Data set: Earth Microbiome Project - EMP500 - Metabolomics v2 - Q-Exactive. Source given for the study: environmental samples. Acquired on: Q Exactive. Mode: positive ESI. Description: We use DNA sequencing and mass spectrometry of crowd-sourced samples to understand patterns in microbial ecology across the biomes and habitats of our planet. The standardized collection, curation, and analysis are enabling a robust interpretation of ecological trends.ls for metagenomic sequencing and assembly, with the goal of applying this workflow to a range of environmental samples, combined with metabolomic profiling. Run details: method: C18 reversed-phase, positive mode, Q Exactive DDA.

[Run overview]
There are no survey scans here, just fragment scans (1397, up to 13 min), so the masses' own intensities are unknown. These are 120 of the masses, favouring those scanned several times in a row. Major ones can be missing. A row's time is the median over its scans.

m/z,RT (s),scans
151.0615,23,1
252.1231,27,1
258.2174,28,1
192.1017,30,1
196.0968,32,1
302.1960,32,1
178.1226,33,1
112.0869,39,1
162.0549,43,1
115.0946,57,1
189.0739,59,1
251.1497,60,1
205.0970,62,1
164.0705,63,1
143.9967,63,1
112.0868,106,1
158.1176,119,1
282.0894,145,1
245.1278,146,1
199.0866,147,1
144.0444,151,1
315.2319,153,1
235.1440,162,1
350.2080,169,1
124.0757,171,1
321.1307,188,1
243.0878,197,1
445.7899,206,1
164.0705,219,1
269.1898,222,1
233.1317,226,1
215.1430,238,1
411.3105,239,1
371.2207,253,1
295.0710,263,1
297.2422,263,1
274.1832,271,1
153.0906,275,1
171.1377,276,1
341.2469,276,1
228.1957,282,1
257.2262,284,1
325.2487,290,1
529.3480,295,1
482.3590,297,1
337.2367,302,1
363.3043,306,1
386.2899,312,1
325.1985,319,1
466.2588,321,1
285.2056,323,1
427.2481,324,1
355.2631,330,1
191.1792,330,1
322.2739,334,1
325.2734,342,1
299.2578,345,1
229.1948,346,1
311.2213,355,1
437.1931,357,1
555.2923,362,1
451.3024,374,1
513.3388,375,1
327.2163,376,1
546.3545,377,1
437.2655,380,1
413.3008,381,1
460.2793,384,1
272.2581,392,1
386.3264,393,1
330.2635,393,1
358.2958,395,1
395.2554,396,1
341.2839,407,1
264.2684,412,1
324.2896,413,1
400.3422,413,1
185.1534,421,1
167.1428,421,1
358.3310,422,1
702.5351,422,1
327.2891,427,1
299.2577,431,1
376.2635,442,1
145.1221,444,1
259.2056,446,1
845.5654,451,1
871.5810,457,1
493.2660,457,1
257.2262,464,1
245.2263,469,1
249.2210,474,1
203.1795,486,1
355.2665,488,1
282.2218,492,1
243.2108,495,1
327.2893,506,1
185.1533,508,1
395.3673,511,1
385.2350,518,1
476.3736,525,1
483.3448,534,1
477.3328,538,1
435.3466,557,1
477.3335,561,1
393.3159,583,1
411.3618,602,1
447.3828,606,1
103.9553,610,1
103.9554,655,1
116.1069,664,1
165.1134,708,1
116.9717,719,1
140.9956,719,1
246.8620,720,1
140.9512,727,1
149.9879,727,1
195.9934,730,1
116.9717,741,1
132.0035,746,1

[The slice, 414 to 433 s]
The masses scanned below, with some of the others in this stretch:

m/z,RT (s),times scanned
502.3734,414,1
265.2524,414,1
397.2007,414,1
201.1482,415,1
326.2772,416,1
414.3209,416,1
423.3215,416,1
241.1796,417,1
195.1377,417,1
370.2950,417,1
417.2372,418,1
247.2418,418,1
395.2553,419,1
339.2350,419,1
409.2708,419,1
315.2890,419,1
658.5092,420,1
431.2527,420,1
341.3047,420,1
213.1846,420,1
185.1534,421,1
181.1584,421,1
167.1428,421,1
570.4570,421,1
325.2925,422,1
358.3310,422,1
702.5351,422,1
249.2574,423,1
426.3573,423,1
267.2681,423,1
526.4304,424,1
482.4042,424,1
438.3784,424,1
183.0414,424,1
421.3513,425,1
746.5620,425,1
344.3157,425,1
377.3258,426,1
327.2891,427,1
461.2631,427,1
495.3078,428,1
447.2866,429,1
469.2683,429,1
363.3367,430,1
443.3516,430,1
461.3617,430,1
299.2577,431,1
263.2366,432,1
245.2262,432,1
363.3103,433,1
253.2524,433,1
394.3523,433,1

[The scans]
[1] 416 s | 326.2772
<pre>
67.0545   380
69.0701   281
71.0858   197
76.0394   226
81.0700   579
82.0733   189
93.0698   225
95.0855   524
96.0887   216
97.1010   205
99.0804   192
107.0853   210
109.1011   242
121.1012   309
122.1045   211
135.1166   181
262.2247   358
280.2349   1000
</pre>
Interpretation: Ion formula probably C20H37O3+. The selected precursor is its M+1 isotope peak.

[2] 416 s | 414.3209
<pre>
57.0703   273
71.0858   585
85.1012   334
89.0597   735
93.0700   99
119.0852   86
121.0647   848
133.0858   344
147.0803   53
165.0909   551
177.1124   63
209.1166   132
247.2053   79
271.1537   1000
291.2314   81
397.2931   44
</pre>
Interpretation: Ion C23H44NO5+, likely [M+NH4]+ of C23H40O5; structure open.
Peak formulas, by exact mass: 57.0703 C4H9+; 71.0858 C5H11+; 85.1012 C6H13+; 93.0700 C7H9+; 119.0852 C9H11+; 121.0647 C8H9O+; 147.0803 C10H11O+; 165.0909 C10H13O2+; 209.1166 C12H17O3+; 271.1537 C14H23O5+

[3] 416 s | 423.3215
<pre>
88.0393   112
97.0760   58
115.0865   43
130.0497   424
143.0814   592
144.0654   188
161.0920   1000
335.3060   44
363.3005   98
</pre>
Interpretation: Ion C24H43N2O4+, likely [M+H]+ of C24H42N2O4; structure open. Class: Carboxylic acids and derivatives.
Peak formulas, by exact mass: 88.0393 C3H6NO2+; 97.0760 C5H9N2+; 115.0865 C5H11N2O+; 130.0497 C5H8NO3+; 143.0814 C6H11N2O2+; 144.0654 C6H10NO3+; 161.0920 C6H13N2O3+; 335.3060 C21H39N2O+ loss of C3H4O3; 363.3005 C22H39N2O2+ loss of C2H4O2

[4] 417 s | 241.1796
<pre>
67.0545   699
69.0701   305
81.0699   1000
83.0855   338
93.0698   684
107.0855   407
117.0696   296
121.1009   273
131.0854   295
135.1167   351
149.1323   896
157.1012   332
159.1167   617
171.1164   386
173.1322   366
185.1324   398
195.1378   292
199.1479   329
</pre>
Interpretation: A weak lead: FA 12:2;O ethyl ester, C14H24O3, [M+H]+.
Peak formulas, by exact mass: 67.0545 C5H7+; 69.0701 C5H9+; 81.0699 C6H9+; 83.0855 C6H11+; 93.0698 C7H9+; 107.0855 C8H11+; 117.0696 C9H9+; 131.0854 C10H11+; 135.1167 C10H15+; 149.1323 C11H17+ loss of C3H8O3; 157.1012 C12H13+; 159.1167 C12H15+; 171.1164 C13H15+; 173.1322 C13H17+; 195.1378 C12H19O2+ loss of C2H6O

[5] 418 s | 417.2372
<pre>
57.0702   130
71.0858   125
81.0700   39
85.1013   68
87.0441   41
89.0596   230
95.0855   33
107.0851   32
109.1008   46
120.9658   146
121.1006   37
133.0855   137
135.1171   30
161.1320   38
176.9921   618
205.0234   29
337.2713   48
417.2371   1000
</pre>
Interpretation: Ion C19H39NaO6P+, likely [M+Na]+ of C19H39O6P; structure open. This scan alone may not settle the call.
Ranked candidates for C19H39O6P [M+Na]+: (2-pentadecyl-1,3-dioxolan-4-yl)methyl dihydrogen phosphate, CCCCCCCCCCCCCCCC1OCC(COP(=O)(O)O)O1 (0.25); 1-hexadecylglycerone 3-phosphate, CCCCCCCCCCCCCCCCOCC(=O)COP(=O)(O)O (0.12); something else (0.63)
Peak formulas, by exact mass: 57.0702 C4H9+; 71.0858 C5H11+; 81.0700 C6H9+; 85.1013 C6H13+; 87.0441 C4H7O2+; 89.0596 C4H9O2+; 95.0855 C7H11+; 107.0851 C8H11+; 109.1008 C8H13+; 133.0855 C6H13O3+; 135.1171 C10H15+; 161.1320 C12H17+; 176.9921 C3H7NaO5P+; 205.0234 C5H11NaO5P+; 337.2713 C19H38NaO3+ loss of HPO3; 417.2371 C19H39NaO6P+ precursor

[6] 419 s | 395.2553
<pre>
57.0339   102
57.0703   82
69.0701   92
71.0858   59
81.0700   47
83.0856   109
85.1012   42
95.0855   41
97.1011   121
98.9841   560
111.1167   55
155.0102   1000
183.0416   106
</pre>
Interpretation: Elutes with scan 5, and the two masses fit one molecule, C19H39O6P, as [M+Na]+ there and [M+H]+ here. A weak lead: LPA O-16:1, C19H39O6P, [M+H]+.
Peak formulas, by exact mass: 57.0339 C3H5O+; 57.0703 C4H9+; 69.0701 C5H9+; 71.0858 C5H11+; 81.0700 C6H9+; 83.0856 C6H11+; 85.1012 C6H13+; 95.0855 C7H11+; 97.1011 C7H13+; 98.9841 H4O4P+; 111.1167 C8H15+; 155.0102 C3H8O5P+; 183.0416 C5H12O5P+

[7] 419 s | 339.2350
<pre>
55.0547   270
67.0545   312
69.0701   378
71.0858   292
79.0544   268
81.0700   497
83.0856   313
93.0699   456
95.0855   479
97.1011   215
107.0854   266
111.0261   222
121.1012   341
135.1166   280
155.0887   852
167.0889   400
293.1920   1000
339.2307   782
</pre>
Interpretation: Mass differences fit C2H6O to 293.1920. Low-mass fragments fit 135.1166 C10H15+, 107.0854 C8H11+, 97.1011 C7H13+, 95.0855 C7H11+, 93.0699 C7H9+, 83.0856 C6H11+, 81.0700 C6H9+, 79.0544 C6H7+, 71.0858 C5H11+, 69.0701 C5H9+, 67.0545 C5H7+, 55.0547 C4H7+.

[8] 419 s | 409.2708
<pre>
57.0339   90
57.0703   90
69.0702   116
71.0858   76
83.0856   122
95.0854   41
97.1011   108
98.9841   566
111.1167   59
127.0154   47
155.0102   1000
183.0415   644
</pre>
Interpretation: Ion formula probably C20H42O6P+.
Peak formulas, by exact mass: 57.0339 C3H5O+; 57.0703 C4H9+; 69.0702 C5H9+; 71.0858 C5H11+; 83.0856 C6H11+; 95.0854 C7H11+; 97.1011 C7H13+; 98.9841 H4O4P+; 111.1167 C8H15+; 127.0154 C2H8O4P+; 155.0102 C3H8O5P+; 183.0415 C5H12O5P+

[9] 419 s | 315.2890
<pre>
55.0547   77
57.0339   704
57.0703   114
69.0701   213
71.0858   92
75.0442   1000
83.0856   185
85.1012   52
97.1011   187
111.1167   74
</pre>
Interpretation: Probably MG O-16:1, C19H38O3, as [M+H]+.
Peak formulas, by exact mass: 55.0547 C4H7+; 57.0339 C3H5O+; 57.0703 C4H9+; 69.0701 C5H9+; 71.0858 C5H11+; 75.0442 C3H7O2+; 83.0856 C6H11+; 85.1012 C6H13+; 97.1011 C7H13+; 111.1167 C8H15+

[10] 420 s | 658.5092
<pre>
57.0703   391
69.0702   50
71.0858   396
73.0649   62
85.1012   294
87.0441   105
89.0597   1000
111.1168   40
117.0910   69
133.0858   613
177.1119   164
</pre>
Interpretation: [M+NH4]+ of C33H68O11; a weak lead is C13-Alcohol-10-ethoxylate, CCCCCCCCCCCCCOCCOCCOCCOCCOCCOCCOCCOCCOCCOCCO or something close to it. Class: Organooxygen compounds.
Ranked candidates for C33H68O11 [M+NH4]+: C13-Alcohol-10-ethoxylate, CCCCCCCCCCCCCOCCOCCOCCOCCOCCOCCOCCOCCOCCOCCO (0.38); CC(C)CCCCCCCCCCOCCOCCOCCOCCOCCOCCOCCOCCOCCOCCO (0.04); something else (0.58)
Peak formulas, by exact mass: 57.0703 C4H9+; 69.0702 C5H9+; 71.0858 C5H11+; 73.0649 C4H9O+; 85.1012 C6H13+; 87.0441 C4H7O2+; 89.0597 C4H9O2+; 111.1168 C8H15+; 117.0910 C6H13O2+; 133.0858 C6H13O3+; 177.1119 C8H17O4+

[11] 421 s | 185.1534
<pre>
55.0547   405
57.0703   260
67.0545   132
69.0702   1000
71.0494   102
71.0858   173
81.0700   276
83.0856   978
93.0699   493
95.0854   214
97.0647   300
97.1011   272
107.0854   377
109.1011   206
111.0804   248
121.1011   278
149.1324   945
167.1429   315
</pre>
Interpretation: [M+H]+ of C11H20O2; probably delta-Undecalactone, CCCCCCC1CCCC(=O)O1 or a near isomer.
Ranked candidates: delta-Undecalactone, CCCCCCC1CCCC(=O)O1 as [M+H]+ (0.25); 11-hydroxyundecanoic acid, O=C(O)CCCCCCCCCCO as [M+H-H2O]+ (0.06); CCCCCCC1(C)CCC(=O)O1 as [M+H]+ (0.04); something else (0.65)
Peak formulas, by exact mass: 55.0547 C4H7+; 57.0703 C4H9+; 67.0545 C5H7+; 69.0702 C5H9+; 71.0494 C4H7O+; 71.0858 C5H11+; 81.0700 C6H9+; 83.0856 C6H11+; 93.0699 C7H9+; 95.0854 C7H11+ loss of C4H10O2; 97.0647 C6H9O+ loss of C5H12O; 97.1011 C7H13+ loss of C4H8O2; 107.0854 C8H11+; 109.1011 C8H13+ loss of C3H8O2; 111.0804 C7H11O+ loss of C4H10O; 149.1324 C11H17+ loss of 2 H2O; 167.1429 C11H19O+ loss of H2O

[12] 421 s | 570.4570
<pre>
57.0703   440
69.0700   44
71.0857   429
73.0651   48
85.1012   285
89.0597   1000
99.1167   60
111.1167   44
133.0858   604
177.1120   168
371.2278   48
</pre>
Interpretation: [M+NH4]+ of C29H60O9; a weak lead is CCCCCCCCCCCCCOCCOCCOCCOCCOCCOCCOCCOCCO or something close to it. Class: Organooxygen compounds.
Ranked candidates for C29H60O9 [M+NH4]+: CCCCCCCCCCCCCOCCOCCOCCOCCOCCOCCOCCOCCO (0.41); CC(C)CCCCCCCCCCOCCOCCOCCOCCOCCOCCOCCOCCO (0.10); something else (0.49)
Peak formulas, by exact mass: 57.0703 C4H9+; 69.0700 C5H9+; 71.0857 C5H11+; 73.0651 C4H9O+; 85.1012 C6H13+; 89.0597 C4H9O2+; 99.1167 C7H15+; 111.1167 C8H15+; 133.0858 C6H13O3+; 177.1120 C8H17O4+; 371.2278 C16H35O9+

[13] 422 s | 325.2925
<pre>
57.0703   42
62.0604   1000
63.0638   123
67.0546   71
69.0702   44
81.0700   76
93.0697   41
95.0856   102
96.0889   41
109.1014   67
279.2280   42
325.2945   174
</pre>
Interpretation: A weak lead: NAE 18:2, C20H37NO2, [M+H]+. The selected precursor is its M+1 isotope peak.

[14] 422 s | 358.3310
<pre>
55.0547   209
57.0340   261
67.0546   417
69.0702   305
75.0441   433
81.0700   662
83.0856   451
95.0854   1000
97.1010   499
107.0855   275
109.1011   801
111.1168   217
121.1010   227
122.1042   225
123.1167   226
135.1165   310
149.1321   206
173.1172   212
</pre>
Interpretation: Ion C21H44NO3+, likely [M+NH4]+ of C21H40O3; structure open.
Ranked candidates for C21H40O3 [M+NH4]+: (2-heptadec-8-enyl-1,3-dioxolan-4-yl)methanol, CCCCCCCCC=CCCCCCCCC1OCC(CO)O1 (0.08); something else (0.92)
Peak formulas, by exact mass: 55.0547 C4H7+; 57.0340 C3H5O+; 67.0546 C5H7+; 69.0702 C5H9+; 75.0441 C3H7O2+; 81.0700 C6H9+; 83.0856 C6H11+; 95.0854 C7H11+; 97.1010 C7H13+; 107.0855 C8H11+; 109.1011 C8H13+; 111.1168 C8H15+; 123.1167 C9H15+; 135.1165 C10H15+; 149.1321 C11H17+; 173.1172 C9H17O3+

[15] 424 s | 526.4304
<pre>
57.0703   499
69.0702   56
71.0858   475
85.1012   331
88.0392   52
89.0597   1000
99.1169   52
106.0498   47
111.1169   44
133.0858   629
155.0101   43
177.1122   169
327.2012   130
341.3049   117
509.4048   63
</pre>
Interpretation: [M+NH4]+ of C27H56O8; a weak lead is CCCCCCCCCCCCCOCCOCCOCCOCCOCCOCCOCCO or something close to it. Class: Organooxygen compounds.
Peak formulas, by exact mass: 57.0703 C4H9+; 69.0702 C5H9+; 71.0858 C5H11+; 85.1012 C6H13+; 99.1169 C7H15+; 111.1169 C8H15+; 327.2012 C14H31O8+; 509.4048 C27H57O8+ loss of NH3

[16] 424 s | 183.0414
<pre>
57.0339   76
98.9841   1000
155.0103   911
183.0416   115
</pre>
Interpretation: Ion C5H12O5P+, likely [M+H]+ of C5H11O5P; structure open.
Ranked candidates for C5H11O5P [M+H]+: ethyl oxiran-2-ylmethyl hydrogen phosphate, CCOP(=O)(O)OCC1CO1 (0.30); CCOP1(=O)OCC(CO)O1 (in silico) (0.10); CCOP1(=O)OCC(O)CO1 (in silico) (0.03); something else (0.57)
Peak formulas, by exact mass: 57.0339 C3H5O+; 98.9841 H4O4P+ loss of C5H8O; 155.0103 C3H8O5P+ loss of C2H4; 183.0416 C5H12O5P+ precursor

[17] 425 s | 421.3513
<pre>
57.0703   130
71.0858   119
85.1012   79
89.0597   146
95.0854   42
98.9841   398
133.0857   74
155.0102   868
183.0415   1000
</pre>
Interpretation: Ion formula probably C23H49O6+. Much of the strong signal is not assigned to this ion.

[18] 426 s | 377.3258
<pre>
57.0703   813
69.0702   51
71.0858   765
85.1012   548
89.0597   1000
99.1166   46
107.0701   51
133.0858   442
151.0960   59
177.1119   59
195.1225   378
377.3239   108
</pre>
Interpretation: [M+H]+ of C21H44O5; a weak lead is 2-[2-[2-(2-tridecoxyethoxy)ethoxy]ethoxy]ethanol, CCCCCCCCCCCCCOCCOCCOCCOCCO or something close to it. Class: Organooxygen compounds.
Peak formulas, by exact mass: 57.0703 C4H9+; 69.0702 C5H9+; 71.0858 C5H11+; 85.1012 C6H13+; 99.1166 C7H15+; 107.0701 C4H11O3+; 151.0960 C6H15O4+; 195.1225 C8H19O5+; 377.3239 C21H45O5+ precursor

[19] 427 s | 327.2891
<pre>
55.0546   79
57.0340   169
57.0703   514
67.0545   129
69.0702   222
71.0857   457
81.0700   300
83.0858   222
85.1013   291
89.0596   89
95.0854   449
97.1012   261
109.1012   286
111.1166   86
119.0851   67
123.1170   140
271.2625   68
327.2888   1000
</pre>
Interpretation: A weak lead: MG 17:0, C20H40O4, [M+H-H2O]+.
Peak formulas, by exact mass: 55.0546 C4H7+; 57.0340 C3H5O+; 57.0703 C4H9+; 67.0545 C5H7+; 69.0702 C5H9+; 71.0857 C5H11+; 81.0700 C6H9+; 83.0858 C6H11+; 85.1013 C6H13+; 95.0854 C7H11+; 97.1012 C7H13+; 109.1012 C8H13+; 111.1166 C8H15+; 119.0851 C9H11+; 123.1170 C9H15+; 271.2625 C17H35O2+ loss of C3H4O; 327.2888 C20H39O3+ precursor

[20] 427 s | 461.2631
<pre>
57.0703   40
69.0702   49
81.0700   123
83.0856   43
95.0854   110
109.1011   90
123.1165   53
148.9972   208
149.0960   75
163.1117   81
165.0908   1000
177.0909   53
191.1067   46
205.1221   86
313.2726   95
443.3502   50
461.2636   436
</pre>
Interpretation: Ion C21H43NaO7P+, likely [M+Na]+ of C21H43O7P; structure open. This scan alone may not settle the call.
Ranked candidates for C21H43O7P [M+Na]+: CCCCCCCCCCCCCCCC(=O)OCC(O)COP(=O)(O)OCC (0.44); CCCCCCCCCCCCCCCC(=O)OCC(O)COP(=O)(OC)OC (0.19); something else (0.37)
Peak formulas, by exact mass: 57.0703 C4H9+; 69.0702 C5H9+; 81.0700 C6H9+; 83.0856 C6H11+; 95.0854 C7H11+; 109.1011 C8H13+; 123.1165 C9H15+; 148.9972 C2H7NaO4P+; 149.0960 C10H13O+; 163.1117 C11H15O+; 165.0908 C10H13O2+; 177.0909 C11H13O2+; 191.1067 C12H15O2+; 205.1221 C13H17O2+; 313.2726 C19H37O3+; 461.2636 C21H43NaO7P+ precursor

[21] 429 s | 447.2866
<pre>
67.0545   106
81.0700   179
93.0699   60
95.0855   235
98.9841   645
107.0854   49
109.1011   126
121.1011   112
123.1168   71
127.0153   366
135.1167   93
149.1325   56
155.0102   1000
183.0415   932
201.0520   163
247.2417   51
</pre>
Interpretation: Ion formula probably C28H40NaO3+. This ion alone may not settle the call.
Peak formulas, by exact mass: 67.0545 C5H7+; 81.0700 C6H9+; 93.0699 C7H9+; 95.0855 C7H11+; 107.0854 C8H11+; 109.1011 C8H13+; 123.1168 C9H15+; 127.0153 C7H4NaO+; 135.1167 C10H15+; 149.1325 C11H17+; 183.0415 C10H8NaO2+; 201.0520 C10H10NaO3+; 247.2417 C18H31+

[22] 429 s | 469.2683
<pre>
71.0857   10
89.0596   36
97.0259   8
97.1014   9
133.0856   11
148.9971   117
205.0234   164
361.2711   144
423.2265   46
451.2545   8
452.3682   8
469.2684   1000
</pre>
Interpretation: Mass differences fit C2H6O to 423.2265. Low-mass fragments fit 133.0856 C6H13O3+, 97.1014 C7H13+, 89.0596 C4H9O2+, 71.0857 C5H11+. Commonly read as 89.0596 (polyethylene glycol unit), though other structures fit. Candidate ion formulas, none certain: C23H43NaO6P+, score 0.21.

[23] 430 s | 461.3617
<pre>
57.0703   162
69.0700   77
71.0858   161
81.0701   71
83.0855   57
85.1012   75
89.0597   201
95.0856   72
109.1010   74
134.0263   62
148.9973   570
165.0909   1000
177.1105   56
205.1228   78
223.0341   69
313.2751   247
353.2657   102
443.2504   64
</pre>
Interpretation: Ion C29H49O4+, likely [M+H]+ of C29H48O4; structure open.
Ranked candidates for C29H48O4 [M+H]+: 13'-carboxy-alpha-tocopherol, Cc1c(C)c2c(c(C)c1O)CCC(C)(CCCC(C)CCCC(C)CCCC(C)C(=O)O)O2 (0.23); Cc1c(C)c2c(c(C)c1OCCCCC(=O)O)CCC(C)(CCCC(C)CCCC(C)C)O2 (0.04); CC(=O)OCCCOc1c(C)c(C)c2c(c1C)CCC(C)(CCCC(C)CCCC(C)C)O2 (0.04); something else (0.69)
Peak formulas, by exact mass: 57.0703 C4H9+; 69.0700 C5H9+; 71.0858 C5H11+; 81.0701 C6H9+; 83.0855 C6H11+; 85.1012 C6H13+; 95.0856 C7H11+; 109.1010 C8H13+; 165.0909 C10H13O2+; 205.1228 C13H17O2+

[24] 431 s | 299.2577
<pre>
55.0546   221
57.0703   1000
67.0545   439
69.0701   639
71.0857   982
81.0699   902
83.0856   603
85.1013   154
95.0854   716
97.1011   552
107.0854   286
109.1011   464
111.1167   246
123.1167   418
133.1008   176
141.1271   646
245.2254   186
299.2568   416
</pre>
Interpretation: Ion C18H35O3+, likely [M+H]+ of C18H34O3; structure open. Class: Fatty Acyls.
Peak formulas, by exact mass: 55.0546 C4H7+; 57.0703 C4H9+; 67.0545 C5H7+; 69.0701 C5H9+; 71.0857 C5H11+; 81.0699 C6H9+; 83.0856 C6H11+; 85.1013 C6H13+; 95.0854 C7H11+; 97.1011 C7H13+; 107.0854 C8H11+; 109.1011 C8H13+; 111.1167 C8H15+; 123.1167 C9H15+; 133.1008 C10H13+; 141.1271 C9H17O+; 245.2254 C18H29+ loss of 3 H2O; 299.2568 C18H35O3+ precursor

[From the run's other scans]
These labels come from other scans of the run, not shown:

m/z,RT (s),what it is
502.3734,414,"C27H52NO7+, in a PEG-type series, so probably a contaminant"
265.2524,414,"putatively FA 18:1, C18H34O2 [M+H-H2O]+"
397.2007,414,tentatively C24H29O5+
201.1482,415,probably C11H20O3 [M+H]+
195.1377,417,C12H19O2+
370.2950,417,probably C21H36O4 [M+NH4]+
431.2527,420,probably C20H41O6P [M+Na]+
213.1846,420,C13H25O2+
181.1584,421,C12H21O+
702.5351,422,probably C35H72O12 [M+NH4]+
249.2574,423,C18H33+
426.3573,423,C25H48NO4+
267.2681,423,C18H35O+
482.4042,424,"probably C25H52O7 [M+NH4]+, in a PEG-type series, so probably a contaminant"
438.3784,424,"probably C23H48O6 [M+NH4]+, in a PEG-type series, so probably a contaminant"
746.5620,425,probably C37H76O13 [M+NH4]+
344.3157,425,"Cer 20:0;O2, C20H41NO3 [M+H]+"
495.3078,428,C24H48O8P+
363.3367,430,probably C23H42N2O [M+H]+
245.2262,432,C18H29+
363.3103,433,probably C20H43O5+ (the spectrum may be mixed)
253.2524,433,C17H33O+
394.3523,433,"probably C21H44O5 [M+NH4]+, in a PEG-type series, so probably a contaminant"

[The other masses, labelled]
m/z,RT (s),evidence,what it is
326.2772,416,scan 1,perhaps an isotope peak of C20H37O3+
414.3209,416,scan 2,probably C23H40O5 [M+NH4]+
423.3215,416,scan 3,probably C24H42N2O4 [M+H]+
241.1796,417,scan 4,"tentatively FA 12:2;O ethyl ester, C14H24O3 [M+H]+"
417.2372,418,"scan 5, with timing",probably [M+Na]+ of the molecule that gives 395.2553 (tentatively LPA O-16:1)
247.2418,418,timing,probably [M+H-2H2O]+ of the molecule that gives 265.2524 (putatively FA 18:1)
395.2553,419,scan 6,"tentatively LPA O-16:1, C19H39O6P [M+H]+"
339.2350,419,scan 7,unknown
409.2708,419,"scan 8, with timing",probably [M+H]+ of the molecule that gives 431.2527 (C20H41O6P)
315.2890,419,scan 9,"likely MG O-16:1, C19H38O3 [M+H]+"
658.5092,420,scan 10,"tentatively C13-Alcohol-10-ethoxylate or an isomer, C33H68O11 [M+NH4]+, usually a lab contaminant"
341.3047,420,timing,probably [M+H]+ of the molecule that gives 358.3310 (C21H40O3)
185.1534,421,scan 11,"likely delta-Undecalactone or an isomer, C11H20O2 [M+H]+"
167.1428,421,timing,probably [M+H-H2O]+ of the molecule that gives 185.1534 (likely delta-Undecalactone or an isomer)
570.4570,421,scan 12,"tentatively CCCCCCCCCCCCCOCCOCCOCCOCCOCCOCCOCCOCCO or an isomer, C29H60O9 [M+NH4]+, usually a lab contaminant"
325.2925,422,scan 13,perhaps an isotope peak of C20H38NO2+
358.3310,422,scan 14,probably C21H40O3 [M+NH4]+
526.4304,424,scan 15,"tentatively CCCCCCCCCCCCCOCCOCCOCCOCCOCCOCCOCCO or an isomer, C27H56O8 [M+NH4]+, usually a lab contaminant"
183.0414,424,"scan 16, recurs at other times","probably C5H11O5P [M+H]+ (perhaps background, or a peak's tail)"
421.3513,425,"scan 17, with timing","probably [M+H]+ of the molecule that gives 438.3784 (C23H48O6), in a PEG-type series, so probably a contaminant"
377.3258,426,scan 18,"tentatively 2-[2-[2-(2-tridecoxyethoxy)ethoxy]ethoxy]ethanol or an isomer, C21H44O5 [M+H]+, usually a lab contaminant"
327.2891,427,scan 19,"tentatively MG 17:0, C20H40O4 [M+H-H2O]+"
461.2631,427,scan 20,probably C21H43O7P [M+Na]+
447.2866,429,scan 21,tentatively C28H40NaO3+
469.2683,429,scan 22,unknown
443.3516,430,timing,probably [M+H-H2O]+ of the molecule that gives 461.3617 (C29H48O4)
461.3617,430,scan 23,probably C29H48O4 [M+H]+
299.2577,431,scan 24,probably C18H34O3 [M+H]+
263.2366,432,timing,probably [M+H-2H2O]+ of the molecule that gives 299.2577 (C18H34O3)

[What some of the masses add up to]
- At 414 s, 2 masses probably come from one molecule, putatively FA 18:1 (C18H34O2): 265.2524 [M+H-H2O]+ and 247.2418 [M+H-2H2O]+.
- At 419 s, 2 masses probably come from one molecule, tentatively LPA O-16:1 (C19H39O6P): 395.2553 [M+H]+ and 417.2372 [M+Na]+.
- At 420 s, 2 masses probably come from one molecule, C20H41O6P: 431.2527 [M+Na]+ and 409.2708 [M+H]+.
- At 421 s, 2 masses probably come from one molecule, likely delta-Undecalactone or an isomer (C11H20O2): 185.1534 [M+H]+ and 167.1428 [M+H-H2O]+.
- At 422 s, 2 masses probably come from one molecule, C21H40O3: 358.3310 [M+NH4]+ and 341.3047 [M+H]+.
- At 424 s, 2 masses probably come from one molecule, C23H48O6, in a PEG-type series, so probably a contaminant: 438.3784 [M+NH4]+ and 421.3513 [M+H]+.
- At 430 s, 2 masses probably come from one molecule, C29H48O4: 461.3617 [M+H]+ and 443.3516 [M+H-H2O]+.
- At 431 s, 2 masses probably come from one molecule, C18H34O3: 299.2577 [M+H]+ and 263.2366 [M+H-2H2O]+.